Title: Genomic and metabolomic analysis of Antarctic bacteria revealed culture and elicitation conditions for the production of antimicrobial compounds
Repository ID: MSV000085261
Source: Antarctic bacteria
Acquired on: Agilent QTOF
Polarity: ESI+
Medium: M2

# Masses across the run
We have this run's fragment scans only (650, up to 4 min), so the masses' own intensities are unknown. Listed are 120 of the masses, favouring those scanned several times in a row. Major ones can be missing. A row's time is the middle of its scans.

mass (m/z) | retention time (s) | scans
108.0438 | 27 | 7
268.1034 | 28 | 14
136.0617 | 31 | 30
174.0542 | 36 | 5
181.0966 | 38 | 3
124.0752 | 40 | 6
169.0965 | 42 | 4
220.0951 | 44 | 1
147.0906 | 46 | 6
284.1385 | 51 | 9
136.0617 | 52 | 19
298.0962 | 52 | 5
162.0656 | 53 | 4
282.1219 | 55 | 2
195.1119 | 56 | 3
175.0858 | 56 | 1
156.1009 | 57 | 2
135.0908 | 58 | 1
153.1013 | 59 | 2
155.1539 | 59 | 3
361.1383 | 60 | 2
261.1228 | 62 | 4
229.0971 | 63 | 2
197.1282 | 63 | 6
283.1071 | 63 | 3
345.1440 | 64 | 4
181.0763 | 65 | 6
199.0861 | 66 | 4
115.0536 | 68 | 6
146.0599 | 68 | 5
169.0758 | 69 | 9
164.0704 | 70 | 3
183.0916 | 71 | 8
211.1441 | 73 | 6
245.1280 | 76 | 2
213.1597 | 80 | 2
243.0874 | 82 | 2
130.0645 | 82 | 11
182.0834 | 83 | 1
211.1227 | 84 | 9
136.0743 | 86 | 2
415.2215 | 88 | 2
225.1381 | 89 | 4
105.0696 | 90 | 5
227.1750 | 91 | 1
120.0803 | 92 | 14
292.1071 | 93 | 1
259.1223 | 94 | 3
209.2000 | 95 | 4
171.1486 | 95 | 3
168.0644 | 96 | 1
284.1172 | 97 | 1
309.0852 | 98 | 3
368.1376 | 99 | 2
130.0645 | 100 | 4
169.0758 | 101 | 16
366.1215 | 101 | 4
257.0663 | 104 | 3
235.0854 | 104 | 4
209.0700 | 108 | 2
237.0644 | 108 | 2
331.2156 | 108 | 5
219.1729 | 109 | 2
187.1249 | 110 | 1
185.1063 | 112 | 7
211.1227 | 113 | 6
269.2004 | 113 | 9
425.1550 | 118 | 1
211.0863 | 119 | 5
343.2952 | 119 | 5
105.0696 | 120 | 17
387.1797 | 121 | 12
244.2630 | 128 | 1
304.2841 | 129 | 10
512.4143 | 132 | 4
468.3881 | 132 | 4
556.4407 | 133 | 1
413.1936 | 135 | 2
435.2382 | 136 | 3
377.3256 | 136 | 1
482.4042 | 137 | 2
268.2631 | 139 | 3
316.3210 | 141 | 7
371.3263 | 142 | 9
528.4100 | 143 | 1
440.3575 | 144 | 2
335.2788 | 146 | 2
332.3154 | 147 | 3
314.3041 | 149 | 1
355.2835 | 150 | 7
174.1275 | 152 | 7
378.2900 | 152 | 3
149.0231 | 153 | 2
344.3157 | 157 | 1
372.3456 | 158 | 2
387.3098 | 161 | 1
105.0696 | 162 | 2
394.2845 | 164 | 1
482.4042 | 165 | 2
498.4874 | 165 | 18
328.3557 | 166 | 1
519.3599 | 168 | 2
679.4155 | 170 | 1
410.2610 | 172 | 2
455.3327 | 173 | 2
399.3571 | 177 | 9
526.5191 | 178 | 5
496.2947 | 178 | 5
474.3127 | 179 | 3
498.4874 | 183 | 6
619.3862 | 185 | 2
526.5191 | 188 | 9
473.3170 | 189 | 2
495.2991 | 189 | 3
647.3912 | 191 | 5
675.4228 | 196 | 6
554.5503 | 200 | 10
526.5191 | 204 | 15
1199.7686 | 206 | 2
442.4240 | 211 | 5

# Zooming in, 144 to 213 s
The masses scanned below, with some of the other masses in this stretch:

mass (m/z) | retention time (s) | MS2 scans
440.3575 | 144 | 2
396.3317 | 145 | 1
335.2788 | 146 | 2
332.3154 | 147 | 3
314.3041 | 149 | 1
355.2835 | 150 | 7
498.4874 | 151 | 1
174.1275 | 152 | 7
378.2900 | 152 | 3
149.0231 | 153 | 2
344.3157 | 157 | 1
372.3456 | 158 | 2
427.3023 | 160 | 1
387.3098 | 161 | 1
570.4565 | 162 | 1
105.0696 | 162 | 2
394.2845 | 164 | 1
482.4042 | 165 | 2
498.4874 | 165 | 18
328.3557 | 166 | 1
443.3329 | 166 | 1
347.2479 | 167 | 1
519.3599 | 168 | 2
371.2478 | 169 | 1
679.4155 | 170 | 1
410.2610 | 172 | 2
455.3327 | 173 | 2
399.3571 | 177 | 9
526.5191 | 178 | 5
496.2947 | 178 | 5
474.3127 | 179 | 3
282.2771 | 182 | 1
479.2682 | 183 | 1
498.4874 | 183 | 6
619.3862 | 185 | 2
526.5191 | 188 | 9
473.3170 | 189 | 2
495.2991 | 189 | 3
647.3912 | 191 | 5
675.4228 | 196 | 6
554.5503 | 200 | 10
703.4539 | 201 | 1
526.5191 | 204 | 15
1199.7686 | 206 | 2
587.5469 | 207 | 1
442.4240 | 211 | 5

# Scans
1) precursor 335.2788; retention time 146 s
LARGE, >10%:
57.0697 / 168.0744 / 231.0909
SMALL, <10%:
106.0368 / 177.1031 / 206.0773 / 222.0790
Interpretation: Ion C18H39O5+, likely [M+H]+ of C18H38O5; structure open. Likely class: Organooxygen compounds. A better scan would help confirm this.
Fragment ions:
  m/z 57.0697 C4H9+
Chance of each structure for C18H38O5 [M+H]+:
  2-[2-[2-(2-decoxyethoxy)ethoxy]ethoxy]ethanol, CCCCCCCCCCOCCOCCOCCOCCO (0.42)
  2-[2-[2-[2-(3-methylnonoxy)ethoxy]ethoxy]ethoxy]ethanol, CCCCCCC(C)CCOCCOCCOCCOCCO (0.05)
  not listed (0.53)

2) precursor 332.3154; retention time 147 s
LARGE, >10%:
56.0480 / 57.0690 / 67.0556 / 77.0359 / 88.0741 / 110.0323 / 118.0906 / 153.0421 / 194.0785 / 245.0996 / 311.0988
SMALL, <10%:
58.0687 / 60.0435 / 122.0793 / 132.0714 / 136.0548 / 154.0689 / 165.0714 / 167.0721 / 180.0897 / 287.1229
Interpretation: Tentative composition C19H42NO3+. This ion alone may not settle the call.
Fragment ions:
  m/z 88.0741 C4H10NO+
  m/z 67.0556 C5H7+
  m/z 60.0435 C2H6NO+
  m/z 57.0690 C4H9+
  m/z 56.0480 C3H6N+

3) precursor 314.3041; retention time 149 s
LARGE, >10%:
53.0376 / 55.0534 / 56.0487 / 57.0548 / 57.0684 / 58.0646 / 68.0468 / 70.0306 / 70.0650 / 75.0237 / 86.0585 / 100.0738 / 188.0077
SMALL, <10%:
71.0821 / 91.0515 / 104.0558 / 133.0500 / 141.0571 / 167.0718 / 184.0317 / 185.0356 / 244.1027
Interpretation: Tentative composition C19H40NO2+.
Fragment ions:
  m/z 100.0738 C5H10NO+
  m/z 86.0585 C4H8NO+
  m/z 70.0650 C4H8N+
  m/z 58.0646 C3H8N+
  m/z 57.0684 C4H9+
  m/z 56.0487 C3H6N+
  m/z 55.0534 C4H7+
  m/z 53.0376 C4H5+

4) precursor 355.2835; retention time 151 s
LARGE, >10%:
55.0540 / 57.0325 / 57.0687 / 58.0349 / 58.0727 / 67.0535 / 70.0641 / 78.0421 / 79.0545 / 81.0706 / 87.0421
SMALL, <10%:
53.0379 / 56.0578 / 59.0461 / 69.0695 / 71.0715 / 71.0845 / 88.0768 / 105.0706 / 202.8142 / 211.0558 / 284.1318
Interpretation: Low-mass fragments fit 88.0768 C4H10NO+, 81.0706 C6H9+, 79.0545 C6H7+, 71.0845 C5H11+, 70.0641 C4H8N+, 69.0695 C5H9+, 57.0687 C4H9+, 57.0325 C3H5O+, 55.0540 C4H7+. No confident formula. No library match.

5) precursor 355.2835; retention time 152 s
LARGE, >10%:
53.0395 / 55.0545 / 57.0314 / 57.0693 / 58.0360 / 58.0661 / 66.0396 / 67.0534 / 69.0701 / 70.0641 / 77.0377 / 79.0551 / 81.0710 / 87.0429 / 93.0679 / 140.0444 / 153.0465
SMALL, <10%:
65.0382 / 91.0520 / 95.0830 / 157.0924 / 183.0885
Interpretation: Low-mass fragments fit 87.0429 C4H7O2+, 81.0710 C6H9+, 79.0551 C6H7+, 70.0641 C4H8N+, 69.0701 C5H9+, 58.0661 C3H8N+, 57.0693 C4H9+, 55.0545 C4H7+, 53.0395 C4H5+. No confident formula. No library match.

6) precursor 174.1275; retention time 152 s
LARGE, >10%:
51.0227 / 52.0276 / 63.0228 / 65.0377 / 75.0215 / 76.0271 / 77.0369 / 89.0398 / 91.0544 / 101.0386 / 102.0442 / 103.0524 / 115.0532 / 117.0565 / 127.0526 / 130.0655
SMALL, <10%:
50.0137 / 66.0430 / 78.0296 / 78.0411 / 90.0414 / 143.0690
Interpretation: [M+H]+ of C12H15N; best candidate, uncertain: 2,2,4-Trimethyl-1,2-dihydroquinoline, CC1=CC(C)(C)Nc2ccccc21.
Fragment ions:
  m/z 130.0655 C9H8N+ (C3H8 lost)
  m/z 115.0532 C9H7+ (C3H9N lost)
  m/z 103.0524 C8H7+ (C4H9N lost)
  m/z 101.0386 C8H5+ (C4H11N lost)
  m/z 91.0544 C7H7+ (C5H9N lost)
  m/z 89.0398 C7H5+ (C5H11N lost)
  m/z 77.0369 C6H5+ (C6H11N lost)
  m/z 65.0377 C5H5+
  m/z 63.0228 C5H3+
  m/z 51.0227 C4H3+
Chance of each structure for C12H15N [M+H]+:
  2,2,4-Trimethyl-1,2-dihydroquinoline, CC1=CC(C)(C)Nc2ccccc21 (0.56)
  not listed (0.44)

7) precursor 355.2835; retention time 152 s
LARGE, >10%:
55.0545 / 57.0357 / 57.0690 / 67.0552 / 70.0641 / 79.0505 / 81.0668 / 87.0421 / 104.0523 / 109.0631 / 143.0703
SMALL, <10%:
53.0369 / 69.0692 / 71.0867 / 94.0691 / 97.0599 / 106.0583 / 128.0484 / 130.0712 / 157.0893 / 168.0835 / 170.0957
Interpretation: Low-mass fragments fit 71.0867 C5H11+, 70.0641 C4H8N+, 67.0552 C5H7+, 57.0690 C4H9+, 55.0545 C4H7+. No confident formula. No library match.

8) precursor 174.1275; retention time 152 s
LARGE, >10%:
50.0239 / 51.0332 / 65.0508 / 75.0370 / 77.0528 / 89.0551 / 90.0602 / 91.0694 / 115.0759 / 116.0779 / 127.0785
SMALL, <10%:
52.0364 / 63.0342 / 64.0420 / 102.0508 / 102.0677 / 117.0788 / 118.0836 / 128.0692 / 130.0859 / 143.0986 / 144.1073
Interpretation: Ion formula C12H16N+; adduct and structure open. A better scan would help confirm this. Much of the strong signal is not assigned to this ion.

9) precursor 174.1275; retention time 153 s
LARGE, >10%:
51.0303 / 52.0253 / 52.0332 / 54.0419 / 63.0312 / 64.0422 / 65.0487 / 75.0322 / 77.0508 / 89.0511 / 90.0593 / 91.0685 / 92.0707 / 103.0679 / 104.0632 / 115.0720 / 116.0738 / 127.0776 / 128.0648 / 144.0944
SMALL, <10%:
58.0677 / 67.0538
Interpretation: Ion formula C12H16N+; adduct and structure open. A better scan would help confirm this. Much of the strong signal is not assigned to this ion.

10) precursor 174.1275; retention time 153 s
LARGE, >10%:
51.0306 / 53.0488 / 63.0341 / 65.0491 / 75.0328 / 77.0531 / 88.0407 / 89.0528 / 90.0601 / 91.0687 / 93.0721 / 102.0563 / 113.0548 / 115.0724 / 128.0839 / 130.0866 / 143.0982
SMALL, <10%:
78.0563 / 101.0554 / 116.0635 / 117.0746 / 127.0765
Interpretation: Ion formula C12H16N+; adduct and structure open. A better scan would help confirm this. Much of the strong signal is not assigned to this ion.

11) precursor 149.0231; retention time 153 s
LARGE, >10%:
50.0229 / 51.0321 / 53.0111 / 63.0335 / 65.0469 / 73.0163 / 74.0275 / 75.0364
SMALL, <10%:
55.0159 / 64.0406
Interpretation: Tentative composition C8H5O3+. Much of the strong signal is not assigned to this ion.

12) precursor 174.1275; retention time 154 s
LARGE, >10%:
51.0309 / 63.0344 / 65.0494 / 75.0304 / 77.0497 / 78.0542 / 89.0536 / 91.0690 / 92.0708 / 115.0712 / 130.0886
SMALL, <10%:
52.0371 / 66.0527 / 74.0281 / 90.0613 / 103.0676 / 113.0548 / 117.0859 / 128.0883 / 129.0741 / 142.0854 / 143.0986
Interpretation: Ion formula C12H16N+; adduct and structure open. A better scan would help confirm this. Much of the strong signal is not assigned to this ion.

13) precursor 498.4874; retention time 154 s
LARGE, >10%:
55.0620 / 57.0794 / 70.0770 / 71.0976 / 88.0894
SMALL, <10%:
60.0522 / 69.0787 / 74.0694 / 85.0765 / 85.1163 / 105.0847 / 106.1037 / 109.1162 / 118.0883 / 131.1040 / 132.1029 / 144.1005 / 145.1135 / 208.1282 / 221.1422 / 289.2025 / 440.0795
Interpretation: Ion formula C31H64NO3+; adduct and structure open. A better scan would help confirm this. Much of the strong signal is not assigned to this ion.

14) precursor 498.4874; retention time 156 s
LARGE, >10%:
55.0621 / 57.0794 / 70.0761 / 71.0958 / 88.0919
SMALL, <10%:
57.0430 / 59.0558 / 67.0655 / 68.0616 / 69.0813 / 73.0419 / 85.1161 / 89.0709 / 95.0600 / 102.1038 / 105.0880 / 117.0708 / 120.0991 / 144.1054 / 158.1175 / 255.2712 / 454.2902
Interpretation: Ion formula C31H64NO3+; adduct and structure open. A better scan would help confirm this. Much of the strong signal is not assigned to this ion.

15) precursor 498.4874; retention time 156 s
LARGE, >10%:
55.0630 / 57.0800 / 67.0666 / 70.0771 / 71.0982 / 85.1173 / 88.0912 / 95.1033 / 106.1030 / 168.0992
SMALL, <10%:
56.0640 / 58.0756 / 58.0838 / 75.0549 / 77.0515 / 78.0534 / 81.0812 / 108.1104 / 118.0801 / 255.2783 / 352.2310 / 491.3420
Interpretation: Ion formula C31H64NO3+; adduct and structure open. A better scan would help confirm this. Much of the strong signal is not assigned to this ion.

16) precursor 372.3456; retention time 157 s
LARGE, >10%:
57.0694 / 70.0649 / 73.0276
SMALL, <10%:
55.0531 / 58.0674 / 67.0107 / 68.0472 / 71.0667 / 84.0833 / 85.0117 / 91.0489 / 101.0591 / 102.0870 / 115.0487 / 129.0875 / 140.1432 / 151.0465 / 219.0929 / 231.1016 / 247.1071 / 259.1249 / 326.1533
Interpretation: Tentative composition C22H46NO3+. A better scan would help confirm this.
Fragment ions:
  m/z 101.0591 C5H9O2+
  m/z 73.0276 C3H5O2+
  m/z 57.0694 C4H9+
  m/z 55.0531 C4H7+

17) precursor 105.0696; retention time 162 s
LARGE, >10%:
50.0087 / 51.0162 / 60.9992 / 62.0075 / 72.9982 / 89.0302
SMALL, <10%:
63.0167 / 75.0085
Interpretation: Ion formula C8H9+; adduct and structure open. Much of the strong signal is not assigned to this ion.

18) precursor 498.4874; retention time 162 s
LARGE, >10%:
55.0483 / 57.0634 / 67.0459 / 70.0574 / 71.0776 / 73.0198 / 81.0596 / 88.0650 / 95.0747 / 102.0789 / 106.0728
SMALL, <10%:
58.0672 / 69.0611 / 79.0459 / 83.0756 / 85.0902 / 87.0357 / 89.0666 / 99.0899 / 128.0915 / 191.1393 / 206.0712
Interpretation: Ion formula C31H64NO3+; adduct and structure open. A better scan would help confirm this. Much of the strong signal is not assigned to this ion.

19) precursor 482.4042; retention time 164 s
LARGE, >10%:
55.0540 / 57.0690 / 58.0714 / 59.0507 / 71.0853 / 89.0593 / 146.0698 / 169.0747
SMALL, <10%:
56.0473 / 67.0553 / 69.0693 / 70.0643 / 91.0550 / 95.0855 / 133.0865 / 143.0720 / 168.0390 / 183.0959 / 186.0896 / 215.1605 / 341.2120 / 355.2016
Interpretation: Ion C25H56NO7+, likely [M+NH4]+ of C25H52O7; structure open. Likely class: Organooxygen compounds. A better scan would help confirm this.
Fragment ions:
  m/z 95.0855 C7H11+
  m/z 91.0550 C7H7+
  m/z 71.0853 C5H11+
  m/z 69.0693 C5H9+
  m/z 67.0553 C5H7+
  m/z 57.0690 C4H9+
  m/z 55.0540 C4H7+
Chance of each structure for C25H52O7 [M+NH4]+:
  CCCCCCCCCCCCCOCCOCCOCCOCCOCCOCCO (0.06)
  CC(C)CCCCCCCCCCOCCOCCOCCOCCOCCOCCO (0.04)
  CCCCCCCOCCOCCOCCOCCOCCOCCOCCCCCC (0.03)
  not listed (0.87)

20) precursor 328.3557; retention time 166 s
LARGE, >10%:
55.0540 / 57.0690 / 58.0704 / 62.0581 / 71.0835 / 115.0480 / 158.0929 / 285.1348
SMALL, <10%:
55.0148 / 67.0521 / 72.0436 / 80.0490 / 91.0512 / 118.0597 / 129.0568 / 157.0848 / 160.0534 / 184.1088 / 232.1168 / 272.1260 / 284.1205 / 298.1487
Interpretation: Low-mass fragments fit 72.0436 C3H6NO+, 57.0690 C4H9+, 55.0540 C4H7+. No confident formula. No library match.

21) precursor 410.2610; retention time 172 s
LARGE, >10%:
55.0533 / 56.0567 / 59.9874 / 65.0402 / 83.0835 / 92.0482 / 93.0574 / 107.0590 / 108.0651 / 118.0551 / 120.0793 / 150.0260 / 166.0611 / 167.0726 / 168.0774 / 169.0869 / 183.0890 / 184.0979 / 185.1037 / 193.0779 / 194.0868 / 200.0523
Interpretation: Tentative composition C25H36N3S+.
Fragment ions:
  m/z 200.0523 C12H10NS+
  m/z 193.0779 C10H13N2S+
  m/z 120.0793 C8H10N+
  m/z 107.0590 C6H7N2+
  m/z 92.0482 C6H6N+
  m/z 55.0533 C4H7+

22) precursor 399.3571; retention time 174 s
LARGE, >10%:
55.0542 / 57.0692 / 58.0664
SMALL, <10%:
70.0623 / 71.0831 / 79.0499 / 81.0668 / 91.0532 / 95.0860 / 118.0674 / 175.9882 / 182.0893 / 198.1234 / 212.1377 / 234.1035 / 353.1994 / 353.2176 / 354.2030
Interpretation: Tentative composition C23H47N2O3+. This ion alone may not settle the call.
Fragment ions:
  m/z 58.0664 C3H8N+
  m/z 57.0692 C4H9+
  m/z 55.0542 C4H7+

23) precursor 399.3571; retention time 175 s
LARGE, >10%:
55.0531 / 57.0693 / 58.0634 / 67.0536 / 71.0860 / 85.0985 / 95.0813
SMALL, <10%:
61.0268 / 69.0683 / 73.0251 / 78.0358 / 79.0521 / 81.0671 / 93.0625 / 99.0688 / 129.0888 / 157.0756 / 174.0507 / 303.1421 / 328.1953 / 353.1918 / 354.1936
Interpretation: Tentative composition C23H47N2O3+. This ion alone may not settle the call.
Fragment ions:
  m/z 71.0860 C5H11+
  m/z 69.0683 C5H9+
  m/z 67.0536 C5H7+
  m/z 58.0634 C3H8N+
  m/z 57.0693 C4H9+
  m/z 55.0531 C4H7+

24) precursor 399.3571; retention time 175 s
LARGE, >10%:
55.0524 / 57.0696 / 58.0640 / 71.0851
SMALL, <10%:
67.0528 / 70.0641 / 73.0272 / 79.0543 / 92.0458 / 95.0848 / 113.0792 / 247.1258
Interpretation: Ranked ion formulas (unconfirmed): C23H47N2O3+ 0.65. If right, neutral C23H46N2O3, [M+H]+. Under C23H47N2O3+: peaks explained: 95.0848 C7H11+, 71.0851 C5H11+, 67.0528 C5H7+, 58.0640 C3H8N+, 57.0696 C4H9+, 55.0524 C4H7+. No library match.

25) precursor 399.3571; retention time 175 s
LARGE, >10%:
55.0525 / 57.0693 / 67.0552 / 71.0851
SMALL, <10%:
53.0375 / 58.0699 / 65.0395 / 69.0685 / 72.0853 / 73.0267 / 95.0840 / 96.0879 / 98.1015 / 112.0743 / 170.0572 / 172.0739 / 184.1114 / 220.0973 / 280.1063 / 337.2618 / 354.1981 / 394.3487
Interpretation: Ranked ion formulas (unconfirmed): C23H47N2O3+ 0.57; C28H47O+ 0.20. If right, neutral C23H46N2O3, [M+H]+. Under C23H47N2O3+: assigned product ions: 112.0743 C6H10NO+, 73.0267 C3H5O2+, 71.0851 C5H11+, 69.0685 C5H9+, 67.0552 C5H7+, 57.0693 C4H9+, 55.0525 C4H7+. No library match.

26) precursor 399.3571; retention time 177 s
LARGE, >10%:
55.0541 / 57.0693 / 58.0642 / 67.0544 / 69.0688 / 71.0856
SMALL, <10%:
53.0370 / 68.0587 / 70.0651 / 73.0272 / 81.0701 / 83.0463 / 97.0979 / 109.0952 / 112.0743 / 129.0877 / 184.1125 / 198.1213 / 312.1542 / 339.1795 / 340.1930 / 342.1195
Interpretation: Low-mass fragments fit 81.0701 C6H9+, 73.0272 C3H5O2+, 71.0856 C5H11+, 70.0651 C4H8N+, 69.0688 C5H9+, 67.0544 C5H7+, 58.0642 C3H8N+, 57.0693 C4H9+, 55.0541 C4H7+. Ranked ion formulas (unconfirmed): C23H47N2O3+ 0.42. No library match.

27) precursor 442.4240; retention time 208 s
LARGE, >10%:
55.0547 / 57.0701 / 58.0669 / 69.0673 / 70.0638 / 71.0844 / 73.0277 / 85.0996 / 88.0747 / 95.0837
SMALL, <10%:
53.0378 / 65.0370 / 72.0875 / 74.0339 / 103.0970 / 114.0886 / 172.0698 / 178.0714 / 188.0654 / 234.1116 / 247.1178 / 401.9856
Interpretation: Ranked ion formulas (unconfirmed): C27H56NO3+ 0.71. If right, neutral C27H55NO3, [M+H]+. Under C27H56NO3+: assigned ions: 95.0837 C7H11+, 88.0747 C4H10NO+, 85.0996 C6H13+, 73.0277 C3H5O2+, 71.0844 C5H11+, 70.0638 C4H8N+, 65.0370 C5H5+, 57.0701 C4H9+, 55.0547 C4H7+, 53.0378 C4H5+. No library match.

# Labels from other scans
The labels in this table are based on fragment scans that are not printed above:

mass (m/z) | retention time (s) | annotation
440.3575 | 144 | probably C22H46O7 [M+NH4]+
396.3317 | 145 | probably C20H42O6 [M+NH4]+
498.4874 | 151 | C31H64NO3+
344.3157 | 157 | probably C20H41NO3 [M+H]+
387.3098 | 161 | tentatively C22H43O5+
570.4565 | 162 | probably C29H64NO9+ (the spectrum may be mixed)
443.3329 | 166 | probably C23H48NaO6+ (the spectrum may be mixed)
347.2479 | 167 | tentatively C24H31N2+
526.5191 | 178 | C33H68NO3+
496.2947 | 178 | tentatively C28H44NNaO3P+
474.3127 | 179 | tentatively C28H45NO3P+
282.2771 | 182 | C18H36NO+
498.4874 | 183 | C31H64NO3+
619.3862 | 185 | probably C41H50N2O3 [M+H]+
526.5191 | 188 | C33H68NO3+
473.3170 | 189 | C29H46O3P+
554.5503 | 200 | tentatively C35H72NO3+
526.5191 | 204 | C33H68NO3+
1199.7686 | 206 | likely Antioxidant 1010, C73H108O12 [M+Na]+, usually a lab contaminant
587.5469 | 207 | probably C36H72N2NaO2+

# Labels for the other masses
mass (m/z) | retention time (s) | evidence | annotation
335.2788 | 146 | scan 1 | probably C18H38O5 [M+H]+
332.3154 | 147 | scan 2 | tentatively C19H42NO3+
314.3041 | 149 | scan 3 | tentatively C19H40NO2+
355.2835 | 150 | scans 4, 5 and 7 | unlabelled
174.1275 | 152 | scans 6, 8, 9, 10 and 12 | tentatively 2,2,4-Trimethyl-1,2-dihydroquinoline, C12H15N [M+H]+, usually a lab contaminant
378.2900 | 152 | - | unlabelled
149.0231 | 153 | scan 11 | tentatively C8H5O3+ (the spectrum may be mixed)
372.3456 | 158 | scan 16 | tentatively C22H46NO3+
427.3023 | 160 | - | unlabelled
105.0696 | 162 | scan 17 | probably C8H9+ (the spectrum may be mixed)
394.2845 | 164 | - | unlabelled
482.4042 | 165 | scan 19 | probably C25H52O7 [M+NH4]+
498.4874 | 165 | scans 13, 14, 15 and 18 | probably C31H64NO3+ (the spectrum may be mixed)
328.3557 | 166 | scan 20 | unlabelled
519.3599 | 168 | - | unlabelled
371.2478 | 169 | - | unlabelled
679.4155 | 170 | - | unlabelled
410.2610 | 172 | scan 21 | tentatively C25H36N3S+
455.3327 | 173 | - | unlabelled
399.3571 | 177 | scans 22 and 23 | tentatively C23H47N2O3+
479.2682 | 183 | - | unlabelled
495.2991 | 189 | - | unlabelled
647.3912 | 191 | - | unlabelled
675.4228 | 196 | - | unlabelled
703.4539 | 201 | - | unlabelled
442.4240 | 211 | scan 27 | unlabelled